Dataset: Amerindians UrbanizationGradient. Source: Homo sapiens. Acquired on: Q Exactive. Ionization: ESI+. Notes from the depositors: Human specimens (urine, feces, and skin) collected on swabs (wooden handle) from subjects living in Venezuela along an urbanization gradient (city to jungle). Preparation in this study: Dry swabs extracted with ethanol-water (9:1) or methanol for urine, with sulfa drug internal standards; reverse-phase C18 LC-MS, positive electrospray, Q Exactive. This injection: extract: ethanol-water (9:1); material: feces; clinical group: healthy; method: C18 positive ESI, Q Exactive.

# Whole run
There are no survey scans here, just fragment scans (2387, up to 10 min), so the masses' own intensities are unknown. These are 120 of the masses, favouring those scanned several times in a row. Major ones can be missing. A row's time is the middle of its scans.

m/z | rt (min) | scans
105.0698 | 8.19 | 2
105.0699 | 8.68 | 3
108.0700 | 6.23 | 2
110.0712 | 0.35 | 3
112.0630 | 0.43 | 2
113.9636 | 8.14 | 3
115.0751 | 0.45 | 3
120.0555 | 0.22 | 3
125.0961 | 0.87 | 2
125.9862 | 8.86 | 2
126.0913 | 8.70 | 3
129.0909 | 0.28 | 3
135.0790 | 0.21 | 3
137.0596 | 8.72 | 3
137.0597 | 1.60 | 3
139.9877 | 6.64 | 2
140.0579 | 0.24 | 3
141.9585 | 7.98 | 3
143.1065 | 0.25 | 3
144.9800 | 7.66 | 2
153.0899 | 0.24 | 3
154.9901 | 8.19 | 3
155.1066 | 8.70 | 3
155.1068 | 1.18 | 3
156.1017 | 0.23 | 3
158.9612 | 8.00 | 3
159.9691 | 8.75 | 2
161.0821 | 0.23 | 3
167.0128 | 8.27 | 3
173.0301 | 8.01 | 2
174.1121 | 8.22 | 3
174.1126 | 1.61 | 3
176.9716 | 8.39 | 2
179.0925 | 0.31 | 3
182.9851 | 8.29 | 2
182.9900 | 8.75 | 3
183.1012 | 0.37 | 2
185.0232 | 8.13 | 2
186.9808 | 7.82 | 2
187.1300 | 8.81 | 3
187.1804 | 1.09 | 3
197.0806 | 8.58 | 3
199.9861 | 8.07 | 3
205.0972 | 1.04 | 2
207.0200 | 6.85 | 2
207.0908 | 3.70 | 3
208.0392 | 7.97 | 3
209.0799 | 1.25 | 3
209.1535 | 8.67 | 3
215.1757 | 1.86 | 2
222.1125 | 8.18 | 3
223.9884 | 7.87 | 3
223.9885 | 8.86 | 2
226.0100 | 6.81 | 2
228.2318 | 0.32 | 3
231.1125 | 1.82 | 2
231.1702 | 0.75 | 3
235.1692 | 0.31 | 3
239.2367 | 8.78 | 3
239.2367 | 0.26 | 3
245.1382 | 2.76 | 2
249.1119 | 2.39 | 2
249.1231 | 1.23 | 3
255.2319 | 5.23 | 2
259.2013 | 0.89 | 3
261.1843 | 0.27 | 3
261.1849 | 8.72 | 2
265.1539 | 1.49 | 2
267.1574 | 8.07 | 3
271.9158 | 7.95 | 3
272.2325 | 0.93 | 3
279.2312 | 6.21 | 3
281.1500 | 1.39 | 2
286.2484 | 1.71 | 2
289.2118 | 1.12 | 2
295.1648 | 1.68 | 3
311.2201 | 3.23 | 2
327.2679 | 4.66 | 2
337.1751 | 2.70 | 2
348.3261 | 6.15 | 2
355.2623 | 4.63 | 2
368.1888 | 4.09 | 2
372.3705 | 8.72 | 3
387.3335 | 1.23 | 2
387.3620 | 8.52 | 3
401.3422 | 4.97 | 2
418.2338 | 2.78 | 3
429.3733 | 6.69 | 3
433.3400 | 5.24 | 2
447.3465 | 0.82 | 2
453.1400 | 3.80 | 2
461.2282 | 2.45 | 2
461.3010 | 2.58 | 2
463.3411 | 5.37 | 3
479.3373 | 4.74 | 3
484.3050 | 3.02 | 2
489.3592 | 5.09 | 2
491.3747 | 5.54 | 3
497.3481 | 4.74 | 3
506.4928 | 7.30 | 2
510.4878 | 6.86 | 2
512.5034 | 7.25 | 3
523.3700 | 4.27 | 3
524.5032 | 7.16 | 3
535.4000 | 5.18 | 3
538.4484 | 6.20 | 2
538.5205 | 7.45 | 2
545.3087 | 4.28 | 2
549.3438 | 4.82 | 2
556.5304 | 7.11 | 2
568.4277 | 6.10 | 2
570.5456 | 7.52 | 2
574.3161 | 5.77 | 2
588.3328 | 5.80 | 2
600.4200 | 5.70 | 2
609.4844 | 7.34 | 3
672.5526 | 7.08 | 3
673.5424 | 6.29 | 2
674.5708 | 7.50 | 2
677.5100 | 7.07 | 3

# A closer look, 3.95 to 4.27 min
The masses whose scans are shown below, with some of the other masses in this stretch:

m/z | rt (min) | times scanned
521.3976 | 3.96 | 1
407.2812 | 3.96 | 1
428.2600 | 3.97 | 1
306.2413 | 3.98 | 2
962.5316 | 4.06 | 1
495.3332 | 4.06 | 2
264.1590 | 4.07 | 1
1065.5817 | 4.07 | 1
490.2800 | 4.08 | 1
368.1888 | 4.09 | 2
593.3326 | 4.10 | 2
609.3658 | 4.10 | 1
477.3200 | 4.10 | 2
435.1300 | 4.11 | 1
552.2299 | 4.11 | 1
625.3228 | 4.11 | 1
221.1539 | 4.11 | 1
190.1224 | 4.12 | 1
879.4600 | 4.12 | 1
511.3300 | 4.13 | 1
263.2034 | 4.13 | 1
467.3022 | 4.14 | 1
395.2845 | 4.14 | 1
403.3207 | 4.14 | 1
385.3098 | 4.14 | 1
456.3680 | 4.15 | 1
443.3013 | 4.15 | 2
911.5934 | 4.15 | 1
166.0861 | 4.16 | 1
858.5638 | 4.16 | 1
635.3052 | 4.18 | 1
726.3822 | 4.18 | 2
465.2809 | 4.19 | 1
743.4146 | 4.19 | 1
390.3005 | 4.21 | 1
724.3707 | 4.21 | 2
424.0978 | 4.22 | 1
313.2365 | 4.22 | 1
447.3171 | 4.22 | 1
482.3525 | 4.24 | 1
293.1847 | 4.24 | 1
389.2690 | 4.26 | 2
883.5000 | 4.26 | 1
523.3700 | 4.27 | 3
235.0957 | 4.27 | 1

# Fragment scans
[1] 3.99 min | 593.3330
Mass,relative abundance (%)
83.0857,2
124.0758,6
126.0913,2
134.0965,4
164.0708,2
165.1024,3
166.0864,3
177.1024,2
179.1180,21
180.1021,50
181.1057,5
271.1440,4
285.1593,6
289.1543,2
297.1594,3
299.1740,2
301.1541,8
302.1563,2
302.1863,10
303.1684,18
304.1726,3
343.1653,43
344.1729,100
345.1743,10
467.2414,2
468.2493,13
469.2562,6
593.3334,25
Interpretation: C33H45N4O6+; most likely C33H44N4O6 as [M+H]+. No structure assigned. Estimated probability 0.97. Likely class: Tetrapyrroles and derivatives.
Assigned peaks: 593.3334: C33H45N4O6+ (precursor); 469.2562: C28H37O6+; 468.2493: C26H34N3O5+; 344.1729: C19H24N2O4+•; 343.1653: C19H23N2O4+; 302.1863: C17H24N3O2+; 301.1541: C17H21N2O3+; 285.1593: C17H21N2O2+; 180.1021: C10H14NO2+; 179.1180: C10H15N2O+; 124.0758: C7H10NO+

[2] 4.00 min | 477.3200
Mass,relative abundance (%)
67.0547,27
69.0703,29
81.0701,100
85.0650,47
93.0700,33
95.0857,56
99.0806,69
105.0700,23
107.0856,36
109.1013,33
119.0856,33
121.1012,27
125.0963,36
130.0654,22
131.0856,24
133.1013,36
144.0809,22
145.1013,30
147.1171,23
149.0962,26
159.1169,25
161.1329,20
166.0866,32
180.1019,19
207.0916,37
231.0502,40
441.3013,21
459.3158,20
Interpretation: Composition C28H45O6+; not identified further. Estimated probability 1.00. Likely class: Prenol lipids.
Assigned peaks: 441.3013: C28H41O4+ loss of 2 H2O; 161.1329: C12H17+; 159.1169: C12H15+; 149.0962: C10H13O+; 147.1171: C11H15+; 145.1013: C11H13+; 133.1013: C10H13+; 131.0856: C10H11+; 125.0963: C8H13O+; 119.0856: C9H11+; 109.1013: C8H13+; 107.0856: C8H11+; 105.0700: C8H9+; 99.0806: C6H11O+; 95.0857: C7H11+; 93.0700: C7H9+; 85.0650: C5H9O+; 81.0701: C6H9+; 69.0703: C5H9+; 67.0547: C5H7+

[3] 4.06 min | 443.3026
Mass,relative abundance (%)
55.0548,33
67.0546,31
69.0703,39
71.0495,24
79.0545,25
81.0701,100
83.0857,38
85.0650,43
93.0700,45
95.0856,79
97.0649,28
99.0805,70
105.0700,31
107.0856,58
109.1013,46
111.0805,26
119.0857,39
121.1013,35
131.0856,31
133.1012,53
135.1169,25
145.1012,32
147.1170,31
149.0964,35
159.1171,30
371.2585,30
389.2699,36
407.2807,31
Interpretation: Ion C24H43O7+; neutral C24H42O7, RDBE 4; structure open.
Assigned peaks: 407.2807: C24H39O5+ loss of 2 H2O; 389.2699: C24H37O4+ loss of 3 H2O; 371.2585: C24H35O3+; 159.1171: C12H15+; 149.0964: C10H13O+; 147.1170: C11H15+; 145.1012: C11H13+; 135.1169: C10H15+; 133.1012: C10H13+; 131.0856: C10H11+; 119.0857: C9H11+; 111.0805: C7H11O+; 109.1013: C8H13+; 107.0856: C8H11+; 105.0700: C8H9+; 99.0805: C6H11O+; 97.0649: C6H9O+; 95.0856: C7H11+; 93.0700: C7H9+; 85.0650: C5H9O+; 83.0857: C6H11+; 81.0701: C6H9+; 79.0545: C6H7+; 71.0495: C4H7O+; 69.0703: C5H9+; 67.0546: C5H7+; 55.0548: C4H7+

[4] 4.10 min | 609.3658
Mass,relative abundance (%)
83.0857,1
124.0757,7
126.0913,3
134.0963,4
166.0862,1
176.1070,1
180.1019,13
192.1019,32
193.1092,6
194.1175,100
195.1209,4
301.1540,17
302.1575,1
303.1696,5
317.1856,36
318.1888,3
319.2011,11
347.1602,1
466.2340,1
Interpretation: Ion formula probably C33H53O10+. This scan alone may not settle the call. Much of the strong signal is not assigned to this ion.

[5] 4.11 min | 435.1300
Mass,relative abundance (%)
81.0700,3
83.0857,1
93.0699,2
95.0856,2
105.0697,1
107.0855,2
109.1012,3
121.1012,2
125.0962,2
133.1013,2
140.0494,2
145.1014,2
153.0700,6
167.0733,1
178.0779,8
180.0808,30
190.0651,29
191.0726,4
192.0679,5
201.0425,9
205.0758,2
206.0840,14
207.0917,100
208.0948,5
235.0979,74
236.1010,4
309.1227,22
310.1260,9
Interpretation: C22H20ClN6O2+; most likely C22H19ClN6O2 as [M+H]+. No structure assigned. Estimated probability 0.80.
Assigned peaks: 235.0979: C14H11N4+; 207.0917: C14H11N2+; 206.0840: C14H10N2+•; 201.0425: C8H10ClN2O2+; 190.0651: C14H8N+; 180.0808: C13H10N+; 153.0700: C12H9+

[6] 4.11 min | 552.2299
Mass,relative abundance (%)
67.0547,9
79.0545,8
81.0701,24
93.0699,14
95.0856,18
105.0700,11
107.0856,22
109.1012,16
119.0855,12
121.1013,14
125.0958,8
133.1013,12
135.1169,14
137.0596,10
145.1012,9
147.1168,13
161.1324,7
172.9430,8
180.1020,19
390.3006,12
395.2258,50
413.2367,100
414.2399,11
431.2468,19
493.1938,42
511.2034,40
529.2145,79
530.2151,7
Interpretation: Small ions: 161.1324 C12H17+, 147.1168 C11H15+, 145.1012 C11H13+, 135.1169 C10H15+, 133.1013 C10H13+, 119.0855 C9H11+, 109.1012 C8H13+, 107.0856 C8H11+, 105.0700 C8H9+, 95.0856 C7H11+, 93.0699 C7H9+, 81.0701 C6H9+, 79.0545 C6H7+, 67.0547 C5H7+.

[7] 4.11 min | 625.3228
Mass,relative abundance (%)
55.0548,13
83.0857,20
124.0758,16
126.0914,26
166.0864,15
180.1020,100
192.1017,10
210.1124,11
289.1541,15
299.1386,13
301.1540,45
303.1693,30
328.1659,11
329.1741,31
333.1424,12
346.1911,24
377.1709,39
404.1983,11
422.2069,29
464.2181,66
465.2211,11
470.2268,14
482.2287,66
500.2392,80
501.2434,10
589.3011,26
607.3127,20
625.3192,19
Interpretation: C33H45N4O8+; most likely C33H44N4O8 as [M+H]+. No structure assigned. Estimated probability 0.94. Likely class: Tetrapyrroles and derivatives.
Assigned peaks: 625.3192: C33H45N4O8+ (precursor); 607.3127: C33H43N4O7+ loss of H2O; 589.3011: C33H41N4O6+ loss of 2 H2O; 500.2392: C26H34N3O7+; 482.2287: C26H32N3O6+; 470.2268: C25H32N3O6+; 464.2181: C26H30N3O5+; 422.2069: C24H28N3O4+; 404.1983: C24H26N3O3+; 377.1709: C19H25N2O6+; 346.1911: C22H24N3O+; 328.1659: C18H22N3O3+; 303.1693: C17H23N2O3+; 301.1540: C17H21N2O3+; 299.1386: C17H19N2O3+; 289.1541: C16H21N2O3+; 210.1124: C11H16NO3+; 192.1017: C11H14NO2+; 180.1020: C10H14NO2+; 166.0864: C9H12NO2+; 126.0914: C7H12NO+; 124.0758: C7H10NO+; 83.0857: C6H11+; 55.0548: C4H7+

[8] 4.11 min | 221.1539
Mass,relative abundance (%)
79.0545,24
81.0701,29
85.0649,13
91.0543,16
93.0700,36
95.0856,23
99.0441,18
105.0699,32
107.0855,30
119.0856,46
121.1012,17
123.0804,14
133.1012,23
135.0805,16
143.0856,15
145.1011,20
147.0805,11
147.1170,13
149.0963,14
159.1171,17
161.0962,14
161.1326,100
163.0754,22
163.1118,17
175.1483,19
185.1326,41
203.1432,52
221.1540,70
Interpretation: Composition C14H21O2+; not identified further. Estimated probability 1.00.
Assigned peaks: 221.1540: C14H21O2+ (precursor); 203.1432: C14H19O+ loss of H2O; 185.1326: C14H17+ loss of 2 H2O; 175.1483: C13H19+ loss of CH2O2; 163.1118: C11H15O+ loss of C3H6O; 163.0754: C10H11O2+ loss of C4H10; 161.1326: C12H17+ loss of C2H4O2; 161.0962: C11H13O+ loss of C3H8O; 159.1171: C12H15+ loss of C2H6O2; 149.0963: C10H13O+ loss of C4H8O; 147.1170: C11H15+ loss of C3H6O2; 147.0805: C10H11O+ loss of C4H10O; 145.1011: C11H13+ loss of C3H8O2; 143.0856: C11H11+; 135.0805: C9H11O+ loss of C5H10O; 133.1012: C10H13+ loss of C4H8O2; 123.0804: C8H11O+ loss of C6H10O; 119.0856: C9H11+; 107.0855: C8H11+; 105.0699: C8H9+; 99.0441: C5H7O2+; 95.0856: C7H11+; 93.0700: C7H9+; 91.0543: C7H7+; 85.0649: C5H9O+; 81.0701: C6H9+; 79.0545: C6H7+

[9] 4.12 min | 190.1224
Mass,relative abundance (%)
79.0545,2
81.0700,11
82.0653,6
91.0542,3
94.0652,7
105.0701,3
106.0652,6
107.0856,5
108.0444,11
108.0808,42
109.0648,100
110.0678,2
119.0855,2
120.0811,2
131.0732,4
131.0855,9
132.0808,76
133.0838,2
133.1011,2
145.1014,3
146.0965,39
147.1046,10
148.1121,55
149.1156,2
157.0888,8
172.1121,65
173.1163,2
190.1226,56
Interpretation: C12H16NO+; most likely C12H15NO as [M+H]+. No structure assigned. Estimated probability 0.87.
Assigned peaks: 190.1226: C12H16NO+ (precursor); 172.1121: C12H14N+ loss of H2O; 148.1121: C10H14N+ loss of C2H2O; 146.0965: C10H12N+ loss of C2H4O; 132.0808: C9H10N+ loss of C3H6O; 131.0855: C10H11+ loss of C2H5NO; 109.0648: C7H9O+ loss of C5H7N; 108.0808: C7H10N+ loss of C5H6O; 108.0444: C6H6NO+ loss of C6H10; 107.0856: C8H11+ loss of C4H5NO; 106.0652: C7H8N+ loss of C5H8O; 94.0652: C6H8N+ loss of C6H8O; 82.0653: C5H8N+; 81.0700: C6H9+

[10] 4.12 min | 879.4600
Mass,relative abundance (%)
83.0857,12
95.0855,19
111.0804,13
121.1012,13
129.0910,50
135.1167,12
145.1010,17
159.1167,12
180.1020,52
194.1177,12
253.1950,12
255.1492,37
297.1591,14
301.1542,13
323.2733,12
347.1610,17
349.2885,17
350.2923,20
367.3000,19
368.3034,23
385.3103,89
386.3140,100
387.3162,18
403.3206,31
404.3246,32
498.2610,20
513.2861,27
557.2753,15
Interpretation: Small ions: 159.1167 C12H15+, 145.1010 C11H13+, 135.1167 C10H15+, 95.0855 C7H11+, 83.0857 C6H11+.

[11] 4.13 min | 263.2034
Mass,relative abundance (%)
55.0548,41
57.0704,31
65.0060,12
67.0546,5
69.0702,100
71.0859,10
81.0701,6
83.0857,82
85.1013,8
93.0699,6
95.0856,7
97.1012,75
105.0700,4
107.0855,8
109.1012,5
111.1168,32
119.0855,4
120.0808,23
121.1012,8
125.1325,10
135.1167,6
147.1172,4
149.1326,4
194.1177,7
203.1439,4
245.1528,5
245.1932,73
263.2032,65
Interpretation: Candidate ion formulas, none certain: C14H31O2S+, score 0.77. If right, neutral C14H30O2S, [M+H]+. Assuming C14H31O2S+: peaks explained: 245.1932 C14H29OS+, 135.1167 C10H15+, 125.1325 C9H17+, 111.1168 C8H15+, 109.1012 C8H13+, 107.0855 C8H11+, 97.1012 C7H13+, 95.0856 C7H11+, 93.0699 C7H9+, 85.1013 C6H13+, 83.0857 C6H11+, 81.0701 C6H9+, 71.0859 C5H11+, 69.0702 C5H9+, 67.0546 C5H7+, 65.0060 CH5OS+, 57.0704 C4H9+, 55.0548 C4H7+. Losses from the precursor: H2O to 245.1932.

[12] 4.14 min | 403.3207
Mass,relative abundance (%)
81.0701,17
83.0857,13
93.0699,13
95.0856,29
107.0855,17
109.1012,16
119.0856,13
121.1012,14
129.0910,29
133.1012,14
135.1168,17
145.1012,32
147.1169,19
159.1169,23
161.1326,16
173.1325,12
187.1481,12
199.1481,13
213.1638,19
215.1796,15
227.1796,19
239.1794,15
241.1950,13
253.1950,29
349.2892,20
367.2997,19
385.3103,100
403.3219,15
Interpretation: Composition C26H43O3+; not identified further. Estimated probability 1.00. Likely class: Steroids and steroid derivatives.
Assigned peaks: 403.3219: C26H43O3+ (precursor); 385.3103: C26H41O2+ loss of H2O; 367.2997: C26H39O+ loss of 2 H2O; 349.2892: C26H37+ loss of 3 H2O; 241.1950: C18H25+; 227.1796: C17H23+; 215.1796: C16H23+; 213.1638: C16H21+; 199.1481: C15H19+; 187.1481: C14H19+; 173.1325: C13H17+; 161.1326: C12H17+; 159.1169: C12H15+; 147.1169: C11H15+; 145.1012: C11H13+; 135.1168: C10H15+; 133.1012: C10H13+; 129.0910: C7H13O2+; 119.0856: C9H11+; 109.1012: C8H13+; 107.0855: C8H11+; 95.0856: C7H11+; 93.0699: C7H9+; 83.0857: C6H11+; 81.0701: C6H9+

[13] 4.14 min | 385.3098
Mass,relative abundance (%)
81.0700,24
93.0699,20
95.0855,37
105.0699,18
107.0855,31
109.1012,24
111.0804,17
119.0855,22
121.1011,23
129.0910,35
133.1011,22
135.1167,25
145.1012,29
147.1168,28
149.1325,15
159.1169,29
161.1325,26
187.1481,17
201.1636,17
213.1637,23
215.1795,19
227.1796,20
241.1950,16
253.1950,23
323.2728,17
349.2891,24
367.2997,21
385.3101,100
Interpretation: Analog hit: 24-oxocholesterol (LMST01010133) | CC(C)C(=O)CCC(C)C1CCC2C3CC=C4CC(O)CCC4(C)C3CCC12C | [M+H-H2O]+ | delta +1.9793 | +O -CH2. That gives C26H41O2+. Treat the relationship as a lead only.
Assigned peaks: 385.3101: C26H41O2+ (precursor); 367.2997: C26H39O+ loss of H2O; 253.1950: C19H25+; 215.1795: C16H23+; 213.1637: C16H21+; 201.1636: C15H21+; 187.1481: C14H19+; 161.1325: C12H17+; 159.1169: C12H15+; 149.1325: C11H17+; 147.1168: C11H15+; 145.1012: C11H13+; 135.1167: C10H15+; 133.1011: C10H13+; 129.0910: C7H13O2+; 119.0855: C9H11+; 111.0804: C7H11O+; 109.1012: C8H13+; 107.0855: C8H11+; 105.0699: C8H9+; 95.0855: C7H11+; 93.0699: C7H9+; 81.0700: C6H9+

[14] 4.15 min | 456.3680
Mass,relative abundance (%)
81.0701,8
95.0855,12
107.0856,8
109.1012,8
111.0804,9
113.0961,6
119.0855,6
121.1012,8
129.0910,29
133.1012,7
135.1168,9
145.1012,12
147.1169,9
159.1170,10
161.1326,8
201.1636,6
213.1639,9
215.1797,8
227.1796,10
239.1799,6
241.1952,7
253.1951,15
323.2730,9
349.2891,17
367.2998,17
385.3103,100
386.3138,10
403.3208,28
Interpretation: [M+NH4]+ of C26H46O5; a weak lead is CC(O)C(O)CCC(C)C1CCC2C3C(O)CC4CC(O)CCC4(C)C3CC(O)C12C or something close to it. Estimated probability 0.52. Likely class: Steroids and steroid derivatives.
Ranked candidates for C26H46O5 [M+NH4]+: 22% CC(O)C(O)CCC(C)C1CCC2C3C(O)CC4CC(O)CCC4(C)C3CC(O)C12C; 13% CC(CCC(O)CCO)C1CCC2C3C(O)CC4CC(O)CCC4(C)C3CC(O)C12C; 65% something else
Assigned peaks: 403.3208: C26H43O3+ loss of 2 H2O + NH3; 385.3103: C26H41O2+; 367.2998: C26H39O+; 323.2730: C24H35+; 241.1952: C18H25+; 239.1799: C18H23+; 227.1796: C17H23+; 215.1797: C16H23+; 213.1639: C16H21+; 201.1636: C15H21+; 161.1326: C12H17+; 159.1170: C12H15+; 147.1169: C11H15+; 145.1012: C11H13+; 135.1168: C10H15+; 133.1012: C10H13+; 129.0910: C7H13O2+; 119.0855: C9H11+; 113.0961: C7H13O+; 111.0804: C7H11O+; 109.1012: C8H13+; 107.0856: C8H11+; 95.0855: C7H11+; 81.0701: C6H9+

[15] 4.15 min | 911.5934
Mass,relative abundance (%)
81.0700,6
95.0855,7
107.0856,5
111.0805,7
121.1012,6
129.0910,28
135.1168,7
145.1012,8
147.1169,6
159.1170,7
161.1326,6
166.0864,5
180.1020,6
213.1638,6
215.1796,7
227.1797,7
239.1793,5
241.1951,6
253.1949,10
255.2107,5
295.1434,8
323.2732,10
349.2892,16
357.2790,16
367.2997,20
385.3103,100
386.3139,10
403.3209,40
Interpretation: Small ions: 161.1326 C12H17+, 159.1170 C12H15+, 147.1169 C11H15+, 145.1012 C11H13+, 135.1168 C10H15+, 107.0856 C8H11+, 95.0855 C7H11+, 81.0700 C6H9+.

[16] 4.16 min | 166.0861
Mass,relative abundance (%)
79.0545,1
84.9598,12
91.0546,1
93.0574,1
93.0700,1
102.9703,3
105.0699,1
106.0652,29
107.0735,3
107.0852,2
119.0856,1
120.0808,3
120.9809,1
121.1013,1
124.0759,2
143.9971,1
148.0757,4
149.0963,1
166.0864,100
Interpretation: Composition C9H12NO2+; not identified further. Estimated probability 1.00.
Assigned peaks: 166.0864: C9H12NO2+ (precursor); 148.0757: C9H10NO+ loss of H2O; 124.0759: C7H10NO+ loss of C2H2O; 120.0808: C8H10N+ loss of CH2O2; 107.0852: C8H11+ loss of CHNO2; 107.0735: C7H9N+•; 106.0652: C7H8N+ loss of C2H4O2

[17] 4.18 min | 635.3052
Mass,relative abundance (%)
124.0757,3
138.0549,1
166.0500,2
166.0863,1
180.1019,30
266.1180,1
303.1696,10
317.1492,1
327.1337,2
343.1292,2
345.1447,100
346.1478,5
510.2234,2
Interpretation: C34H43N4O8+; most likely C34H42N4O8 as [M+H]+. No structure assigned. Estimated probability 0.87. Likely class: Tetrapyrroles and derivatives.
Assigned peaks: 345.1447: C18H21N2O5+; 303.1696: C17H23N2O3+; 180.1019: C10H14NO2+

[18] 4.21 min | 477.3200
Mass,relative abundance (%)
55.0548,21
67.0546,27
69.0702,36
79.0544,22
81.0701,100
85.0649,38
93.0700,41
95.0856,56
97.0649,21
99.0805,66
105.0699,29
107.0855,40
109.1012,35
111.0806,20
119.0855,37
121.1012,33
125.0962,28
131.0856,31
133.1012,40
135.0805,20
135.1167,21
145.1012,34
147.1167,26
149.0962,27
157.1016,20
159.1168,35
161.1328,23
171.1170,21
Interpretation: Composition C28H45O6+; not identified further. Estimated probability 1.00. Likely class: Prenol lipids.
Assigned peaks: 171.1170: C13H15+; 161.1328: C12H17+; 159.1168: C12H15+; 157.1016: C12H13+; 149.0962: C10H13O+; 147.1167: C11H15+; 145.1012: C11H13+; 135.1167: C10H15+; 135.0805: C9H11O+; 133.1012: C10H13+; 131.0856: C10H11+; 125.0962: C8H13O+; 119.0855: C9H11+; 111.0806: C7H11O+; 109.1012: C8H13+; 107.0855: C8H11+; 105.0699: C8H9+; 99.0805: C6H11O+; 97.0649: C6H9O+; 95.0856: C7H11+; 93.0700: C7H9+; 85.0649: C5H9O+; 81.0701: C6H9+; 79.0544: C6H7+; 69.0702: C5H9+; 67.0546: C5H7+; 55.0548: C4H7+

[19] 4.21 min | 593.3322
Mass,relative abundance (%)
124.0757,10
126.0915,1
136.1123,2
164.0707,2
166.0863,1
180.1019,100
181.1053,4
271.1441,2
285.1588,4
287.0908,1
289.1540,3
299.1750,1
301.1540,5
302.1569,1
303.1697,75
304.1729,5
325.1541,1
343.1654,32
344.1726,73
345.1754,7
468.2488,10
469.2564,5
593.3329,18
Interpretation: C33H45N4O6+; most likely C33H44N4O6 as [M+H]+. No structure assigned. Estimated probability 0.97. Likely class: Tetrapyrroles and derivatives.
Ranked candidates for C33H44N4O6 [M+H]+: 47% Urobilinogen, CCC1=C(C)C(Cc2[nH]c(Cc3[nH]c(CC4NC(=O)C(C)=C4CC)c(C)c3CCC(=O)O)c(CCC(=O)O)c2C)NC1=O; 14% CCC1=C(C)C(Cc2[nH]c(Cc3[nH]c(CC4NC(=O)C(CC)=C4C)c(C)c3CCC(=O)O)c(CCC(=O)O)c2C)NC1=O; 39% something else
Assigned peaks: 593.3329: C33H45N4O6+ (precursor); 469.2564: C28H37O6+; 468.2488: C26H34N3O5+; 344.1726: C19H24N2O4+•; 343.1654: C19H23N2O4+; 303.1697: C17H23N2O3+; 301.1540: C17H21N2O3+; 285.1588: C17H21N2O2+; 180.1019: C10H14NO2+; 124.0757: C7H10NO+

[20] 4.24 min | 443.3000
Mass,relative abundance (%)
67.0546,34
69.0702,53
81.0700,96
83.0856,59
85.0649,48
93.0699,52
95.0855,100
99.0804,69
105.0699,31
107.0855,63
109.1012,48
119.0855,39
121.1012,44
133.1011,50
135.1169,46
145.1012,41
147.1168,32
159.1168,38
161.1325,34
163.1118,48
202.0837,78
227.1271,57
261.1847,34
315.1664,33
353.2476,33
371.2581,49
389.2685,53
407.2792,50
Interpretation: Ion formula probably C24H43O7+. This scan alone may not settle the call. Estimated probability 0.69.
Assigned peaks: 407.2792: C24H39O5+ loss of 2 H2O; 389.2685: C24H37O4+ loss of 3 H2O; 371.2581: C24H35O3+; 353.2476: C24H33O2+; 227.1271: C12H19O4+; 163.1118: C11H15O+; 161.1325: C12H17+; 159.1168: C12H15+; 147.1168: C11H15+; 145.1012: C11H13+; 135.1169: C10H15+; 133.1011: C10H13+; 119.0855: C9H11+; 109.1012: C8H13+; 107.0855: C8H11+; 105.0699: C8H9+; 99.0804: C6H11O+; 95.0855: C7H11+; 93.0699: C7H9+; 85.0649: C5H9O+; 83.0856: C6H11+; 81.0700: C6H9+; 69.0702: C5H9+; 67.0546: C5H7+

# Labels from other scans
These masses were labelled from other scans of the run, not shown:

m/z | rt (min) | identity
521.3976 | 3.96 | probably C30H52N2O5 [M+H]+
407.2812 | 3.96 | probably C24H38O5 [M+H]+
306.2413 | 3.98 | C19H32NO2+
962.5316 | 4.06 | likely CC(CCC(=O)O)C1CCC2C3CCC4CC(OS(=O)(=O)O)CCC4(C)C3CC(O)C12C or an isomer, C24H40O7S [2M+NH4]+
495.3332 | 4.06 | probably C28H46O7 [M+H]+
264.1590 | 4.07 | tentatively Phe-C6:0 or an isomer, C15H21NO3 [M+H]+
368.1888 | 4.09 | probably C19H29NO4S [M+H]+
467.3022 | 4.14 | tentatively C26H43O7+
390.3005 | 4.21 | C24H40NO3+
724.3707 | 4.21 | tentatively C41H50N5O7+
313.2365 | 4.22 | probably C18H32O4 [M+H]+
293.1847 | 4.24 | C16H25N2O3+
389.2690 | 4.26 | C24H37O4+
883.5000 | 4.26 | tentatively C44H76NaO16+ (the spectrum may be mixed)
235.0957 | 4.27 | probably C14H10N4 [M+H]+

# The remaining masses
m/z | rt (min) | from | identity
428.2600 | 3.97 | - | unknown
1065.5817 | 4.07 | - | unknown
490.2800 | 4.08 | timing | probably [M+NH4]+ of the molecule that gives 962.5316 (C24H40O7S)
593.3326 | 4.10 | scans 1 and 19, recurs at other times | probably C33H44N4O6 [M+H]+ (perhaps background, or a peak's tail)
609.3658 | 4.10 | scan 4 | tentatively C33H53O10+ (the spectrum may be mixed)
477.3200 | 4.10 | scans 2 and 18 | C28H45O6+
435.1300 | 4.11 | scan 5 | probably C22H19ClN6O2 [M+H]+
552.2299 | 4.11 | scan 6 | unknown
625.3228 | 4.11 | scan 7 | probably C33H44N4O8 [M+H]+
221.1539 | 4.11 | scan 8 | C14H21O2+
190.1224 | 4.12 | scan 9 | probably C12H15NO [M+H]+
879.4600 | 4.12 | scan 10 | unknown
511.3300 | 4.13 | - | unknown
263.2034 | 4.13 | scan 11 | unknown
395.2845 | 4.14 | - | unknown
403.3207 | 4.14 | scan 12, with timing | probably [M+H-2H2O]+ of the molecule that gives 456.3680 (C26H46O5)
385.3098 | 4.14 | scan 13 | C26H41O2+
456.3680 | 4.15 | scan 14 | tentatively CC(O)C(O)CCC(C)C1CCC2C3C(O)CC4CC(O)CCC4(C)C3CC(O)C12C or an isomer, C26H46O5 [M+NH4]+
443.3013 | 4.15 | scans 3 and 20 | C24H43O7+
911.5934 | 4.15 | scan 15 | unknown
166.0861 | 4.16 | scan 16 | C9H12NO2+
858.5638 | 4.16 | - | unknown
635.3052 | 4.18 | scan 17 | probably C34H42N4O8 [M+H]+
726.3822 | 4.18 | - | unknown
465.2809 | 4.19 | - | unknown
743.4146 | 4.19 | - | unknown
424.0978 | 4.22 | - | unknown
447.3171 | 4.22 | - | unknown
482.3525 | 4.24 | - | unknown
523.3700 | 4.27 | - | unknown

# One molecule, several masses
- At 4.06 min, 2 masses probably come from one molecule, likely CC(CCC(=O)O)C1CCC2C3CCC4CC(OS(=O)(=O)O)CCC4(C)C3CC(O)C12C or an isomer (C24H40O7S): 962.5316 [2M+NH4]+ and 490.2800 [M+NH4]+.
- At 4.15 min, 2 masses probably come from one molecule, tentatively CC(O)C(O)CCC(C)C1CCC2C3C(O)CC4CC(O)CCC4(C)C3CC(O)C12C or an isomer (C26H46O5): 456.3680 [M+NH4]+ and 403.3207 [M+H-2H2O]+.